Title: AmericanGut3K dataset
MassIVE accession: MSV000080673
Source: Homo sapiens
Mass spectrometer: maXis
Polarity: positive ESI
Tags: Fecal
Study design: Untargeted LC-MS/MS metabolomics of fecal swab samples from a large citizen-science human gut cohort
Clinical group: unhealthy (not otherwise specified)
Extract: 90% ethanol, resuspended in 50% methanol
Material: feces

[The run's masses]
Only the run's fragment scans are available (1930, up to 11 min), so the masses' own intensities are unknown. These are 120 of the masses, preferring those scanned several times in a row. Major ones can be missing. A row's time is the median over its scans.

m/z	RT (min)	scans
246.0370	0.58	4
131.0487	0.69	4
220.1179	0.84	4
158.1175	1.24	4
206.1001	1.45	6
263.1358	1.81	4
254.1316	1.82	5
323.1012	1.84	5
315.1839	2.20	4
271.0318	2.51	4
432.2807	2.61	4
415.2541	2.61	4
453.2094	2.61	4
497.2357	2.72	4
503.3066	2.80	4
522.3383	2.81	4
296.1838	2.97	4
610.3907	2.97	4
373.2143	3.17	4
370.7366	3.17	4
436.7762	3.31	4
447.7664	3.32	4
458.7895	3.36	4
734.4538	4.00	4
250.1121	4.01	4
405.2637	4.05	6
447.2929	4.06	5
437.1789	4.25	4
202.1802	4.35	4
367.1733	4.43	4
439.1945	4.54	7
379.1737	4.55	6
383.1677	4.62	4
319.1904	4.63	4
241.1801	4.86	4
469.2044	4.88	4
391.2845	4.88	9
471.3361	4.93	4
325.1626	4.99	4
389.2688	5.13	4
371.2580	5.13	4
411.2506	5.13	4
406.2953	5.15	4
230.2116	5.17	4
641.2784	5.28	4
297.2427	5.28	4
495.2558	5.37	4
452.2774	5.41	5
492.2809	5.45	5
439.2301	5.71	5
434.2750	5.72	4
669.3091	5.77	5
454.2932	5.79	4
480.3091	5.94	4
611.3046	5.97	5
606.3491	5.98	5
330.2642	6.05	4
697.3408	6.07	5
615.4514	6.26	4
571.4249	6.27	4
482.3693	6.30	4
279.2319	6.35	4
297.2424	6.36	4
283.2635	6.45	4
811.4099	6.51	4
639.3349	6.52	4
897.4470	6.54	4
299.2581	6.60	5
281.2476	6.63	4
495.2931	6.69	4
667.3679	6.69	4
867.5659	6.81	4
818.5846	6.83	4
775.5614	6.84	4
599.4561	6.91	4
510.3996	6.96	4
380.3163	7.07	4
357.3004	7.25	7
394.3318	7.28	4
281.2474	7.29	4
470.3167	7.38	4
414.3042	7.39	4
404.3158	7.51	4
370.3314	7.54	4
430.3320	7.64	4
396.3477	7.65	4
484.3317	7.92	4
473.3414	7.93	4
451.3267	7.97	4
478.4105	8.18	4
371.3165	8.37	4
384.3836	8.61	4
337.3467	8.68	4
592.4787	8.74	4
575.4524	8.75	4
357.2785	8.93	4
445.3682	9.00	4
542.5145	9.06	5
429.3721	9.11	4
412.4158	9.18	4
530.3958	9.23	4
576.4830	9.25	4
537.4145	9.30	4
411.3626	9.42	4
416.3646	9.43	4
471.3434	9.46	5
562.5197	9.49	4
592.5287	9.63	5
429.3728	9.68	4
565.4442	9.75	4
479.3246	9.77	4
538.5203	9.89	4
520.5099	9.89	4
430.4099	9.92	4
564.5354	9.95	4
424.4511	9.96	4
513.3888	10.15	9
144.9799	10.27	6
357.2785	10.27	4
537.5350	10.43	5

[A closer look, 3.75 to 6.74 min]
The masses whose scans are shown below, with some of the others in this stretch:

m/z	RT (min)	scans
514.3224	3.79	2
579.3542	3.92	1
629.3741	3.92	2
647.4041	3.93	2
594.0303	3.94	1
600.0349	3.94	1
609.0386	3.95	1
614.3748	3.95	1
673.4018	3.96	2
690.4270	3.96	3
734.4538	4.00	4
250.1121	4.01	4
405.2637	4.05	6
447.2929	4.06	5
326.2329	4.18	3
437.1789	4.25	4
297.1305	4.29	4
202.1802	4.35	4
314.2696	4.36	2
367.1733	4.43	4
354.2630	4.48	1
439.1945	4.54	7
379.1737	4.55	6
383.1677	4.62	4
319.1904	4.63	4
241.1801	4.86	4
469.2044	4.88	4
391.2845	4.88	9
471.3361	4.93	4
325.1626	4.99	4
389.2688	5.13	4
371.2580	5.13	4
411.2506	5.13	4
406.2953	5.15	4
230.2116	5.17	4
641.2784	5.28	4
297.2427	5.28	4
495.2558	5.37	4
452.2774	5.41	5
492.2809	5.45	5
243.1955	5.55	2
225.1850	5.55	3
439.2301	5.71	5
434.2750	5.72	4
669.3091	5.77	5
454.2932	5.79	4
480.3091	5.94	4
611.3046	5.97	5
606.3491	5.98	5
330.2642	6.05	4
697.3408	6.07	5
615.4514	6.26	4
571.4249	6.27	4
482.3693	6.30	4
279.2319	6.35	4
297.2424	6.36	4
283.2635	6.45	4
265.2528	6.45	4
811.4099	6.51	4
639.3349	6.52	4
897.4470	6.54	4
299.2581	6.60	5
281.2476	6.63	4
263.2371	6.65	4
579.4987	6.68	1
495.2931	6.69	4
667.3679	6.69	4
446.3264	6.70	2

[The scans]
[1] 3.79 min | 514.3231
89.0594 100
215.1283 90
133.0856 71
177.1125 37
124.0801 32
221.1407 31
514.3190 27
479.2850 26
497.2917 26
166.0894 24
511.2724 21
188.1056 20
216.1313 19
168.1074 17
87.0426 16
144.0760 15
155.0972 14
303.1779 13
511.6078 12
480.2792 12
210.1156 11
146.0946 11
Composition C23H48NO11+; not identified further. Confidence 0.95.
Assigned peaks: 89.0594 C4H9O2+; 133.0856 C6H13O3+; 177.1125 C8H17O4+; 215.1283 C11H19O4+; 221.1407 C13H19NO2+•; 479.2850 C23H43O10+; 480.2792 C22H42NO10+; 514.3190 C23H48NO11+ (precursor)

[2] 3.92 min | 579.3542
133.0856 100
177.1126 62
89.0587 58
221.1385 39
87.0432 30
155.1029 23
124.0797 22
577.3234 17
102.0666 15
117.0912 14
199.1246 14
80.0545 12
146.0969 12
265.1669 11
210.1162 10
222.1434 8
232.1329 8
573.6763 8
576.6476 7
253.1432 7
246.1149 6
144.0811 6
Best ion formula, uncertain: C32H51O9+. A better scan would help confirm this. Confidence 0.86.
Assigned peaks: 87.0432 C4H7O2+; 117.0912 C6H13O2+; 253.1432 C14H21O4+

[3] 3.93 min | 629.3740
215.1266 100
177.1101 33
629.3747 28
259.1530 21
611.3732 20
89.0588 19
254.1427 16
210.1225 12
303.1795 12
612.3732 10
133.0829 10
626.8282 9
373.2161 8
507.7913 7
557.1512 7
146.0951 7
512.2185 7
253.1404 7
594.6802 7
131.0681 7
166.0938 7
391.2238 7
Best ion formula, uncertain: C29H57O14+. A better scan would help confirm this. Confidence 0.80.
Assigned peaks: 89.0588 C4H9O2+; 215.1266 C11H19O4+; 259.1530 C13H23O5+; 303.1795 C15H27O6+; 629.3747 C29H57O14+ (precursor)
Structure candidates for C29H56O14 [M+H]+, most likely first: C#CCOCCOCCOCCOCCOCCOCCOCCOCCOCCOCCOCCOCCOCCO, p=0.27; CCCCCC(=O)OCCOCCOCCOCCOCCOCCOCCOCCOCCOCCOCCC(=O)O, p=0.05; CC(=O)OCCOCCOCCOCCOCCOCCOCCOCCOCCOCCOCCC(=O)OC(C)(C)C, p=0.05; CC(C)OCCOCCOCCOCCOCCOCCOCCOCCOCCOCCOC(=O)CCCCC(=O)O, p=0.03; something else, p=0.60

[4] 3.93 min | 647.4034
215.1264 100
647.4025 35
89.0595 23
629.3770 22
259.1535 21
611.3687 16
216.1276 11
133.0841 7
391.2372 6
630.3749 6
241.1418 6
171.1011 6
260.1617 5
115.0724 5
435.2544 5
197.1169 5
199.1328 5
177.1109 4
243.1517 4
Fragments with one fitting formula: 171.1011 C9H15O3+, 89.0595 C4H9O2+.

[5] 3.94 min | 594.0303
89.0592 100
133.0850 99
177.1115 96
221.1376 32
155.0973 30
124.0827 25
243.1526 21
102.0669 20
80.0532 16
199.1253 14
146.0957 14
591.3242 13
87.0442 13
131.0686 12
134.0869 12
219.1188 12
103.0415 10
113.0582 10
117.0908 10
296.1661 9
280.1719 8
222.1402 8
Fragments with one fitting formula: 146.0957 C10H12N+, 117.0908 C6H13O2+, 89.0592 C4H9O2+, 87.0442 C4H7O2+.

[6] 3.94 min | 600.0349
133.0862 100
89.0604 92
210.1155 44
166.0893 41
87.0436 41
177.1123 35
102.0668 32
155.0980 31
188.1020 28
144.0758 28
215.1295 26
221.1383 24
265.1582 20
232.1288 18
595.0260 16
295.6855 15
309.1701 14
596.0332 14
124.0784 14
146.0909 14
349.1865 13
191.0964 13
Fragments with one fitting formula: 144.0758 C5H10N3O2+, 133.0862 C6H13O3+, 87.0436 C4H7O2+.

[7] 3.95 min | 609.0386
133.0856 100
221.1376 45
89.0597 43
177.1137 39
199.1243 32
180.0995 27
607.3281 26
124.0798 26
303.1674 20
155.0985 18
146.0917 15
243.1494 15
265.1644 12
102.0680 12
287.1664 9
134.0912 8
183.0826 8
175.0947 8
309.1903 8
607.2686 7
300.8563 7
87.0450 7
Fragments with one fitting formula: 146.0917 C5H12N3O2+, 133.0856 C6H13O3+, 89.0597 C4H9O2+.

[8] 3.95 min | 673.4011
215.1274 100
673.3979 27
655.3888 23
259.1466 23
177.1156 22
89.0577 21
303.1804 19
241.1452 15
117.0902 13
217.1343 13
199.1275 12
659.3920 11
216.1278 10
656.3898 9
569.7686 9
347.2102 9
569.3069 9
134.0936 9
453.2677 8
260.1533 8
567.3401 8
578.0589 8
Best ion formula, uncertain: C31H61O15+. A better scan would help confirm this. Confidence 0.81.
Assigned peaks: 117.0902 C6H13O2+; 215.1274 C11H19O4+; 259.1466 C20H19+; 303.1804 C15H27O6+; 453.2677 C21H41O10+; 655.3888 C31H59O14+; 673.3979 C31H61O15+ (precursor)
Structure candidates for C31H60O15 [M+H]+, most likely first: C#CCOCCOCCOCCOCCOCCOCCOCCOCCOCCOCCOCCOCCOCCOCCO, p=0.10; something else, p=0.90

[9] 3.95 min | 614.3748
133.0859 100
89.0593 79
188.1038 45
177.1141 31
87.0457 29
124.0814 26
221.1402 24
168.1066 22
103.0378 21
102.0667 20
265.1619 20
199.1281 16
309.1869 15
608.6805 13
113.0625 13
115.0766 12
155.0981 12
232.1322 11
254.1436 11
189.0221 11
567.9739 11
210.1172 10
Best ion formula, uncertain: C28H56NO13+. A better scan would help confirm this. Confidence 0.81.
Assigned peaks: 89.0593 C4H9O2+; 103.0378 C4H7O3+; 133.0859 C6H13O3+; 177.1141 C11H15NO+•; 221.1402 C13H19NO2+•; 232.1322 C14H18NO2+

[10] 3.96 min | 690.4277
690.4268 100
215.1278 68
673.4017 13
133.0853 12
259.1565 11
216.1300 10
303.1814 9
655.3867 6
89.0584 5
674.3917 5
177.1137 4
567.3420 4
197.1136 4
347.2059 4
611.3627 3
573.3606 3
C31H64NO15+; most likely C31H60O15 as [M+NH4]+. No structure assigned. Confidence 0.91.
Assigned peaks: 133.0853 C6H13O3+; 215.1278 C11H19O4+; 259.1565 C16H21NO2+•; 303.1814 C18H25NO3+•; 347.2059 C17H31O7+; 573.3606 C30H53O10+; 611.3627 C29H55O13+; 655.3867 C31H59O14+; 673.4017 C31H61O15+; 674.3917 C30H60NO15+; 690.4268 C31H64NO15+ (precursor)
Structure candidates for C31H60O15 [M+NH4]+, most likely first: O=C(O)CCCCCCCC(=O)OCCOCCOCCOCCOCCOCCOCCOCCOCCOCCOCCO (in silico), p=0.19; something else, p=0.81

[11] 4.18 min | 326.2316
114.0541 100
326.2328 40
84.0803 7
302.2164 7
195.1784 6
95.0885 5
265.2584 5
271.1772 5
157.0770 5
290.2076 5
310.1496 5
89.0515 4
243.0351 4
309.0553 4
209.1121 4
Composition C18H32NO4+; not identified further. A better scan would help confirm this. Confidence 0.91.
Assigned peaks: 84.0803 C5H10N+; 114.0541 C5H8NO2+; 326.2328 C18H32NO4+ (precursor)

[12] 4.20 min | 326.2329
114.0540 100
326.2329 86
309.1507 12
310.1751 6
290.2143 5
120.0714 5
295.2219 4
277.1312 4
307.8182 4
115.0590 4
Composition C18H32NO4+; not identified further. Confidence 0.93.
Assigned peaks: 114.0540 C5H8NO2+; 326.2329 C18H32NO4+ (precursor)

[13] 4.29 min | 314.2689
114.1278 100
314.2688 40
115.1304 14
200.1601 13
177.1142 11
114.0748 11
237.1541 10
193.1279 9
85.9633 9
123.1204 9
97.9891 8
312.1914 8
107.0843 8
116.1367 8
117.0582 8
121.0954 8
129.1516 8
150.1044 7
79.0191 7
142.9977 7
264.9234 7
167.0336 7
Composition C18H36NO3+; not identified further. Confidence 0.96.
Assigned peaks: 114.1278 C7H16N+; 314.2688 C18H36NO3+ (precursor)

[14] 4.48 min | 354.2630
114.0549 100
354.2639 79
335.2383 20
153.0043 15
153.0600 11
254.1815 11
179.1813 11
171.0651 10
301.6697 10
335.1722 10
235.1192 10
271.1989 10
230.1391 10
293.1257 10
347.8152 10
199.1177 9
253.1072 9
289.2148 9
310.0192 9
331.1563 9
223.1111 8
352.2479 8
Composition C20H36NO4+; not identified further. A better scan would help confirm this. Confidence 0.93.
Assigned peaks: 114.0549 C5H8NO2+; 171.0651 C8H11O4+; 230.1391 C11H20NO4+; 289.2148 C19H29O2+; 354.2639 C20H36NO4+ (precursor)

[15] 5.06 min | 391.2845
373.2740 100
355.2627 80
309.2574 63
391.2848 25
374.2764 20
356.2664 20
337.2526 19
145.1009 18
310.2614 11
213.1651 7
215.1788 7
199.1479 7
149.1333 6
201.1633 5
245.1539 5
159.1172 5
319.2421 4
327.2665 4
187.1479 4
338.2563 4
Neutral formula C24H38O4 ([M+H]+); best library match 12-Ketolithocholic acid, SMILES CC(CCC(=O)O)C1CCC2C3CCC4CC(O)CCC4(C)C3CC(=O)C12C. Regioisomers cannot be ruled out by MS2.
Assigned peaks: 145.1009 C11H13+; 199.1479 C15H19+; 201.1633 C15H21+; 215.1788 C16H23+; 245.1539 C16H21O2+; 309.2574 C23H33+; 319.2421 C24H31+; 327.2665 C23H35O+; 337.2526 C24H33O+; 355.2627 C24H35O2+; 373.2740 C24H37O3+; 391.2848 C24H39O4+ (precursor)

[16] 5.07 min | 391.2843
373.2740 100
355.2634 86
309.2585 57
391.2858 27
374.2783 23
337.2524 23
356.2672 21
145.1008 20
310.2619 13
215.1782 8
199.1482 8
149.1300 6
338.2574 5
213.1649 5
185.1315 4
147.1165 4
Putatively 12-Ketolithocholic acid (C24H38O4, [M+H]+): CC(CCC(=O)O)C1CCC2C3CCC4CC(O)CCC4(C)C3CC(=O)C12C.
Assigned peaks: 145.1008 C11H13+; 199.1482 C15H19+; 215.1782 C16H23+; 309.2585 C23H33+; 337.2524 C24H33O+; 355.2634 C24H35O2+; 373.2740 C24H37O3+; 391.2858 C24H39O4+ (precursor)

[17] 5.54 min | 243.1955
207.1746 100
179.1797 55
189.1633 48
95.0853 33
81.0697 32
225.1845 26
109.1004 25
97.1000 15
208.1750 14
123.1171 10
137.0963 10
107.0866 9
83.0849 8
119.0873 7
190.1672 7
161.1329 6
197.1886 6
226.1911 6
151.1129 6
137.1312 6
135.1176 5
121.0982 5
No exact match. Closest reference: 3-hydroxylauric acid, CCCCCCCCCC(O)CC(=O)O ([M+H]+ 217.1798), shifted by +26.0157 (+C2H2). Ion C14H27O3+, neutral C14H26O3. Probably C2H2 more (two carbons and a double bond); the site is not known. The scaffold is a hypothesis.
Assigned peaks: 81.0697 C6H9+; 83.0849 C6H11+; 95.0853 C7H11+; 97.1000 C7H13+; 109.1004 C8H13+; 123.1171 C9H15+; 137.1312 C10H17+; 161.1329 C12H17+; 189.1633 C14H21+; 207.1746 C14H23O+; 225.1845 C14H25O2+

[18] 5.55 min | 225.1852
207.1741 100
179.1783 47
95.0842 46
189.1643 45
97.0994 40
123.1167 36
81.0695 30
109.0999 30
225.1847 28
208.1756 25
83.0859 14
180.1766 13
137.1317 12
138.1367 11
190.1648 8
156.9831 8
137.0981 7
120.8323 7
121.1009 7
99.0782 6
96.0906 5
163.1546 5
Elutes with scan 17, and together they fit one molecule, C14H26O3, as [M+H]+ there and [M+H-H2O]+ here. So this ion is probably C14H25O2+.
Assigned peaks: 81.0695 C6H9+; 83.0859 C6H11+; 121.1009 C9H13+; 123.1167 C9H15+; 137.1317 C10H17+; 179.1783 C13H23+; 189.1643 C14H21+; 207.1741 C14H23O+; 225.1847 C14H25O2+ (precursor)

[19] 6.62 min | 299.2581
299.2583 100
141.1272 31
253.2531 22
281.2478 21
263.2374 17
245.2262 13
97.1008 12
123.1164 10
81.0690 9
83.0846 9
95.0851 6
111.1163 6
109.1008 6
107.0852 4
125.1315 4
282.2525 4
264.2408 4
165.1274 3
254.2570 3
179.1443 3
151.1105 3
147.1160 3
Composition C18H35O3+; not identified further. Confidence 1.00. Likely class: Fatty Acyls.
Assigned peaks: 81.0690 C6H9+; 83.0846 C6H11+; 95.0851 C7H11+; 97.1008 C7H13+; 107.0852 C8H11+; 109.1008 C8H13+; 111.1163 C8H15+; 123.1164 C9H15+; 125.1315 C9H17+; 141.1272 C9H17O+; 147.1160 C11H15+; 151.1105 C10H15O+; 245.2262 C18H29+; 253.2531 C17H33O+; 263.2374 C18H31O+; 281.2478 C18H33O2+; 299.2583 C18H35O3+ (precursor)

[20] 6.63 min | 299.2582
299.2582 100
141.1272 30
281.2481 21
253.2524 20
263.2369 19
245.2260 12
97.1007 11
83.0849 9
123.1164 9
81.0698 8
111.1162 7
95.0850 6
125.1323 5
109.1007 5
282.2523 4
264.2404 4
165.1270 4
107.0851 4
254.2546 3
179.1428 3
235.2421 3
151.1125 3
Composition C18H35O3+; not identified further. Confidence 1.00. Likely class: Fatty Acyls.
Assigned peaks: 81.0698 C6H9+; 83.0849 C6H11+; 95.0850 C7H11+; 97.1007 C7H13+; 107.0851 C8H11+; 109.1007 C8H13+; 111.1162 C8H15+; 123.1164 C9H15+; 125.1323 C9H17+; 141.1272 C9H17O+; 235.2421 C17H31+; 245.2260 C18H29+; 253.2524 C17H33O+; 263.2369 C18H31O+; 281.2481 C18H33O2+; 299.2582 C18H35O3+ (precursor)

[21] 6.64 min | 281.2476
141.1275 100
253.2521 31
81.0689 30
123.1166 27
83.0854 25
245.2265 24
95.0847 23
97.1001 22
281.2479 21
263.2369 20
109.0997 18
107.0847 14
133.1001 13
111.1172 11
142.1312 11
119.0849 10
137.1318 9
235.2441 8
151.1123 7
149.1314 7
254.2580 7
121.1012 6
Composition C18H33O2+; not identified further. Confidence 1.00.
Assigned peaks: 81.0689 C6H9+; 83.0854 C6H11+; 95.0847 C7H11+; 97.1001 C7H13+; 107.0847 C8H11+; 111.1172 C8H15+; 119.0849 C9H11+; 121.1012 C9H13+; 123.1166 C9H15+; 133.1001 C10H13+; 137.1318 C10H17+; 141.1275 C9H17O+; 149.1314 C11H17+; 151.1123 C10H15O+; 245.2265 C18H29+; 253.2521 C17H33O+; 263.2369 C18H31O+; 281.2479 C18H33O2+ (precursor)

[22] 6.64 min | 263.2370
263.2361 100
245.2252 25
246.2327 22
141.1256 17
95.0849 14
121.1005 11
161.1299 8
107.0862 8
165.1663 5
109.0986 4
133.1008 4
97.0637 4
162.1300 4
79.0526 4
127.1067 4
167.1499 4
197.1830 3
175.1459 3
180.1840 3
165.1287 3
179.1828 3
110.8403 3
Composition C18H31O+; not identified further. Confidence 0.99.
Assigned peaks: 95.0849 C7H11+; 97.0637 C6H9O+; 107.0862 C8H11+; 121.1005 C9H13+; 133.1008 C10H13+; 245.2252 C18H29+; 246.2327 C18H30+•; 263.2361 C18H31O+ (precursor)

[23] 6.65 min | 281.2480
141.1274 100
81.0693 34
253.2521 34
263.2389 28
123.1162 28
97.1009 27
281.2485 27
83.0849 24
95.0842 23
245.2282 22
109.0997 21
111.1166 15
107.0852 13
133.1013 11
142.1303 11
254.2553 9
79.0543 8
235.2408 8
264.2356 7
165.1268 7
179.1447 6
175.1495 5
Composition C18H33O2+; not identified further. Confidence 1.00.
Assigned peaks: 79.0543 C6H7+; 81.0693 C6H9+; 83.0849 C6H11+; 97.1009 C7H13+; 107.0852 C8H11+; 111.1166 C8H15+; 123.1162 C9H15+; 133.1013 C10H13+; 141.1274 C9H17O+; 165.1268 C11H17O+; 235.2408 C17H31+; 253.2521 C17H33O+; 281.2485 C18H33O2+ (precursor)

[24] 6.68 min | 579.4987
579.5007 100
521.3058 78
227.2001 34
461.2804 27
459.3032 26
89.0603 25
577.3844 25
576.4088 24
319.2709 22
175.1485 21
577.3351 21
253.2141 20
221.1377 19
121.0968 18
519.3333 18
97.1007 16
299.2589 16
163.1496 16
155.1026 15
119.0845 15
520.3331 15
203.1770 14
Fragments with one fitting formula: 121.0968 C4H13N2O2+, 97.1007 C7H13+.

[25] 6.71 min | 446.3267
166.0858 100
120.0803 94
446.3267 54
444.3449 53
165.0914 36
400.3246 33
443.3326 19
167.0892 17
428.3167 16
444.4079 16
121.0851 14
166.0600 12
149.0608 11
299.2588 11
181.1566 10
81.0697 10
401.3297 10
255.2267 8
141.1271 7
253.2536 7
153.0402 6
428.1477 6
Composition C27H44NO4+; not identified further. Confidence 0.99. Likely class: Carboxylic acids and derivatives.
Assigned peaks: 81.0697 C6H9+; 120.0803 C8H10N+; 141.1271 C9H17O+; 165.0914 C10H13O2+; 166.0858 C9H12NO2+; 299.2588 C18H35O3+; 428.3167 C27H42NO3+; 446.3267 C27H44NO4+ (precursor)

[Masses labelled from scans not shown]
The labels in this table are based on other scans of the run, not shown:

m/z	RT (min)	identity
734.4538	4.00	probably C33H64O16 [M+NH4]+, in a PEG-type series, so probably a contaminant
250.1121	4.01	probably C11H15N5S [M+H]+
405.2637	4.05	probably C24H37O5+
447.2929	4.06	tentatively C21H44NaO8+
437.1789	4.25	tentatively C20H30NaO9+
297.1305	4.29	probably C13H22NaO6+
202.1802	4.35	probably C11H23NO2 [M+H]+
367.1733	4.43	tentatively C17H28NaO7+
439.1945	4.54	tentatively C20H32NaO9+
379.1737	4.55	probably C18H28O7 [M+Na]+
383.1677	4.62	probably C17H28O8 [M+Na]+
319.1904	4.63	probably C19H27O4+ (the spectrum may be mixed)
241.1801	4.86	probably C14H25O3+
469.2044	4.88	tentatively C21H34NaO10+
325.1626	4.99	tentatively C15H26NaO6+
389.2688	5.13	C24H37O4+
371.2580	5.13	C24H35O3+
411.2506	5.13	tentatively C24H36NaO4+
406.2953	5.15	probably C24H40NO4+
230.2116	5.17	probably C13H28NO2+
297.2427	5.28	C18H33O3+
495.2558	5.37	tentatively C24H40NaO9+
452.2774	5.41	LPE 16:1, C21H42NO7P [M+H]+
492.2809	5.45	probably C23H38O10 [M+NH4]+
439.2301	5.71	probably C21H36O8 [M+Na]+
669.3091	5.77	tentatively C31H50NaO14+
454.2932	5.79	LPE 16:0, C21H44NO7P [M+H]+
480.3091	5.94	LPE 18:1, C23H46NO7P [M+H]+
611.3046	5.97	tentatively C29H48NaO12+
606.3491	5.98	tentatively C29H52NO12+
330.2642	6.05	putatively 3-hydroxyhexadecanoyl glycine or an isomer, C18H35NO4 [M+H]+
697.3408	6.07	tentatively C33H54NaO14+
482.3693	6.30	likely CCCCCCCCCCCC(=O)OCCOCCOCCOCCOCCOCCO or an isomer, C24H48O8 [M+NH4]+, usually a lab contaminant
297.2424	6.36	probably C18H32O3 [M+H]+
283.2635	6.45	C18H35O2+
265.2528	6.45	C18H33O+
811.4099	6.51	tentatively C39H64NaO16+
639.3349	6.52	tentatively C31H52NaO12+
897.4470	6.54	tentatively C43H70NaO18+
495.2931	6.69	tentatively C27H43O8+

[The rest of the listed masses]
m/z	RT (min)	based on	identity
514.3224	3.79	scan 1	C23H48NO11+
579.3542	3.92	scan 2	tentatively C32H51O9+, in a PEG-type series, so probably a contaminant
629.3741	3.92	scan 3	tentatively C29H57O14+, in a PEG-type series, so probably a contaminant
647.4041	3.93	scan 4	unassigned
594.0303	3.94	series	probably an ethoxylated polymer, in a series 44.026 Da apart in neutral mass
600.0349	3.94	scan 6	unassigned
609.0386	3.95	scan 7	unassigned
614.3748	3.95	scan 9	tentatively C28H56NO13+
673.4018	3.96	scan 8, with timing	probably [M+H]+ of the molecule that gives 690.4270 (C31H60O15), in a PEG-type series, so probably a contaminant
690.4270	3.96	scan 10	probably C31H60O15 [M+NH4]+, in a PEG-type series, so probably a contaminant
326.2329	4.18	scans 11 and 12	probably C18H32NO4+
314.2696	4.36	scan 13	C18H36NO3+
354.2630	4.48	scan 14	probably C20H36NO4+
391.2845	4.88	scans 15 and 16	putatively 12-Ketolithocholic acid, C24H38O4 [M+H]+
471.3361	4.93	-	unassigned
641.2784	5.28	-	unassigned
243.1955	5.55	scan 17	probably C14H26O3 [M+H]+
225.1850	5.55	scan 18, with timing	probably [M+H-H2O]+ of the molecule that gives 243.1955 (C14H26O3)
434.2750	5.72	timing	probably [M+NH4]+ of the molecule that gives 439.2301 (C21H36O8)
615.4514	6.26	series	probably an ethoxylated polymer, in a series 44.026 Da apart in neutral mass
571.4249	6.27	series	probably an ethoxylated polymer, in a series 44.026 Da apart in neutral mass
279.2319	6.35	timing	probably [M+H-H2O]+ of the molecule that gives 297.2424 (C18H32O3)
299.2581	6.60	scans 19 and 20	C18H35O3+
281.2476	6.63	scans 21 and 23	C18H33O2+
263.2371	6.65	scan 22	C18H31O+
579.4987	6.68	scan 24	unassigned
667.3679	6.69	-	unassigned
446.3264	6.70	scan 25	C27H44NO4+

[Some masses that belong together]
- At 3.96 min, 2 masses probably come from one molecule, C31H60O15, in a PEG-type series, so probably a contaminant: 690.4270 [M+NH4]+ and 673.4018 [M+H]+.
- At 5.55 min, 2 masses probably come from one molecule, C14H26O3: 243.1955 [M+H]+ and 225.1850 [M+H-H2O]+.
- At 5.71 min, 2 masses probably come from one molecule, C21H36O8: 439.2301 [M+Na]+ and 434.2750 [M+NH4]+.
- At 6.36 min, 2 masses probably come from one molecule, C18H32O3: 297.2424 [M+H]+ and 279.2319 [M+H-H2O]+.